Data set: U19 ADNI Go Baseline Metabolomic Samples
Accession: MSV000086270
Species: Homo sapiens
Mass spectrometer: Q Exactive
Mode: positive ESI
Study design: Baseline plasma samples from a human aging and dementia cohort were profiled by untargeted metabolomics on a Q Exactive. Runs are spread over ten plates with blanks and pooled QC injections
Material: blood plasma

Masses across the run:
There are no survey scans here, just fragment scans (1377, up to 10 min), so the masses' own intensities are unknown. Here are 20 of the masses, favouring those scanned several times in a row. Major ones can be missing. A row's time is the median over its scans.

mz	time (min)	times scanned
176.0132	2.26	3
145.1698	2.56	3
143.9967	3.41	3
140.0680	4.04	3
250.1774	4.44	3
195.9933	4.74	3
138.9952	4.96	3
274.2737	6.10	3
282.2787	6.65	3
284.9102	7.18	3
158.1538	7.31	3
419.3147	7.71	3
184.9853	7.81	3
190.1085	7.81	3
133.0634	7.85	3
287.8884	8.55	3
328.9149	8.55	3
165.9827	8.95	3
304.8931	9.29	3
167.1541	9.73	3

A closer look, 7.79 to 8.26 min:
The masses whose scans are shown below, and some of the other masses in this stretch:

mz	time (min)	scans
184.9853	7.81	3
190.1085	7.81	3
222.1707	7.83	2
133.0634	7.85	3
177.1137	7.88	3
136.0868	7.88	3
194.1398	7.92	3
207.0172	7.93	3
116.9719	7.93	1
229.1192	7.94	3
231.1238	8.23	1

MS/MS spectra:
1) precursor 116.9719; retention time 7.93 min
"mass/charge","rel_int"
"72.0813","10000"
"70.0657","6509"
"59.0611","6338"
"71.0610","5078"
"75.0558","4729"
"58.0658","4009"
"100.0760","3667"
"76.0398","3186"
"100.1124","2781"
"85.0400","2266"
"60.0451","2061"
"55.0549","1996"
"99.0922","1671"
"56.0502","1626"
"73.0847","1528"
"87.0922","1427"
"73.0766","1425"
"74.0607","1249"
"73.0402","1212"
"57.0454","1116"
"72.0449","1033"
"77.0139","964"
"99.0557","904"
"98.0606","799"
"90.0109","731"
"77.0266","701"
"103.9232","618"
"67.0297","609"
Formula: undetermined. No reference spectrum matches.

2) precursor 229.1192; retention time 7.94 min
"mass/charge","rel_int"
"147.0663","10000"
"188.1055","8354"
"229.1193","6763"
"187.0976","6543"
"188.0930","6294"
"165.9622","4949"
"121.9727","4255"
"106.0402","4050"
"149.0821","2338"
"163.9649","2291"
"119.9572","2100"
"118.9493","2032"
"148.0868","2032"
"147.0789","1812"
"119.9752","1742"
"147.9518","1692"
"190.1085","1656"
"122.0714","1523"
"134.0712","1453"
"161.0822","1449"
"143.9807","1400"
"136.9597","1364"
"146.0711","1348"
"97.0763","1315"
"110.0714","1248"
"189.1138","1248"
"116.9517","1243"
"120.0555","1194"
Ion formula probably C11H13N6+. The call may need more than this one scan.
Annotated peaks:
229.1193 C11H13N6+ precursor
189.1138 C10H13N4+ (loss of CN2)
188.1055 C10H12N4+•
188.0930 C9H10N5+ (loss of C2H3N)
187.0976 C10H11N4+ (loss of CH2N2)
161.0822 C8H9N4+ (loss of C3H4N2)
149.0821 C7H9N4+ (loss of C4H4N2)
148.0868 C8H10N3+ (loss of C3H3N3)
147.0789 C8H9N3+•
147.0663 C7H7N4+ (loss of C4H6N2)
146.0711 C8H8N3+ (loss of C3H5N3)
134.0712 C7H8N3+ (loss of C4H5N3)
122.0714 C6H8N3+
120.0555 C6H6N3+
110.0714 C5H8N3+
106.0402 C5H4N3+
97.0763 C5H9N2+

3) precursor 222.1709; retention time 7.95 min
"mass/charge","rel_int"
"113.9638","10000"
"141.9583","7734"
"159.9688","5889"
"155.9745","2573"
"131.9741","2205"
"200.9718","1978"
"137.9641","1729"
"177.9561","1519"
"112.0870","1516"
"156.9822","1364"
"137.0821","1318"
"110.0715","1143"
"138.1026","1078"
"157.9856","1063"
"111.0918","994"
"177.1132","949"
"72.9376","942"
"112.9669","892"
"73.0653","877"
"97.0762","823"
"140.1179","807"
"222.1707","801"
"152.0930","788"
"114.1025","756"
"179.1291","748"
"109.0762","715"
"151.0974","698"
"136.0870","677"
Ion formula probably C11H20N5+. The call may need more than this one scan. Much of the strong signal is not assigned to this ion.

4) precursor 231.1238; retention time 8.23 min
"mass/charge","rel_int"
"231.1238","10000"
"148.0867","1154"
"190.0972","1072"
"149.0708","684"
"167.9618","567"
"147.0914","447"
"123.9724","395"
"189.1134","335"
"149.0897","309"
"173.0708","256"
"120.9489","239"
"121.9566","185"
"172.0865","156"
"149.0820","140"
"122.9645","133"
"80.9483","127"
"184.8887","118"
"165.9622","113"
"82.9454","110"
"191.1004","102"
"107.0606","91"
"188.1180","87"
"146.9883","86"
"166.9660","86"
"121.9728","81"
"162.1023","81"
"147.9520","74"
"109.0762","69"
Ion formula probably C12H15N4O+.
Annotated peaks:
231.1238 C12H15N4O+ precursor
190.0972 C10H12N3O+ (loss of C2H3N)
189.1134 C10H13N4+ (loss of C2H2O)
188.1180 C11H14N3+ (loss of HNCO)
173.0708 C10H9N2O+ (loss of C2H6N2)
172.0865 C10H10N3+ (loss of C2H5NO)
162.1023 C9H12N3+ (loss of C3H3NO)
149.0820 C7H9N4+ (loss of C5H6O)
149.0708 C8H9N2O+ (loss of C4H6N2)
148.0867 C8H10N3+ (loss of C4H5NO)
147.0914 C9H11N2+ (loss of C3H4N2O)
109.0762 C6H9N2+
107.0606 C6H7N2+

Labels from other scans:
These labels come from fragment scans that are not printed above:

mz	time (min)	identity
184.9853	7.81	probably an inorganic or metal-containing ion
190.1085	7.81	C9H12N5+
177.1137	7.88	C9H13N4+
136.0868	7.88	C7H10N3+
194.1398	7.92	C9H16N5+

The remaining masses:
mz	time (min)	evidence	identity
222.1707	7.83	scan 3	tentatively C11H20N5+ (the spectrum may be mixed)
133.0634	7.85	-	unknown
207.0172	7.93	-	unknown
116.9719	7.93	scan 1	unknown
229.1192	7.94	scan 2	tentatively C11H13N6+
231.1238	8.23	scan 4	tentatively C12H15N4O+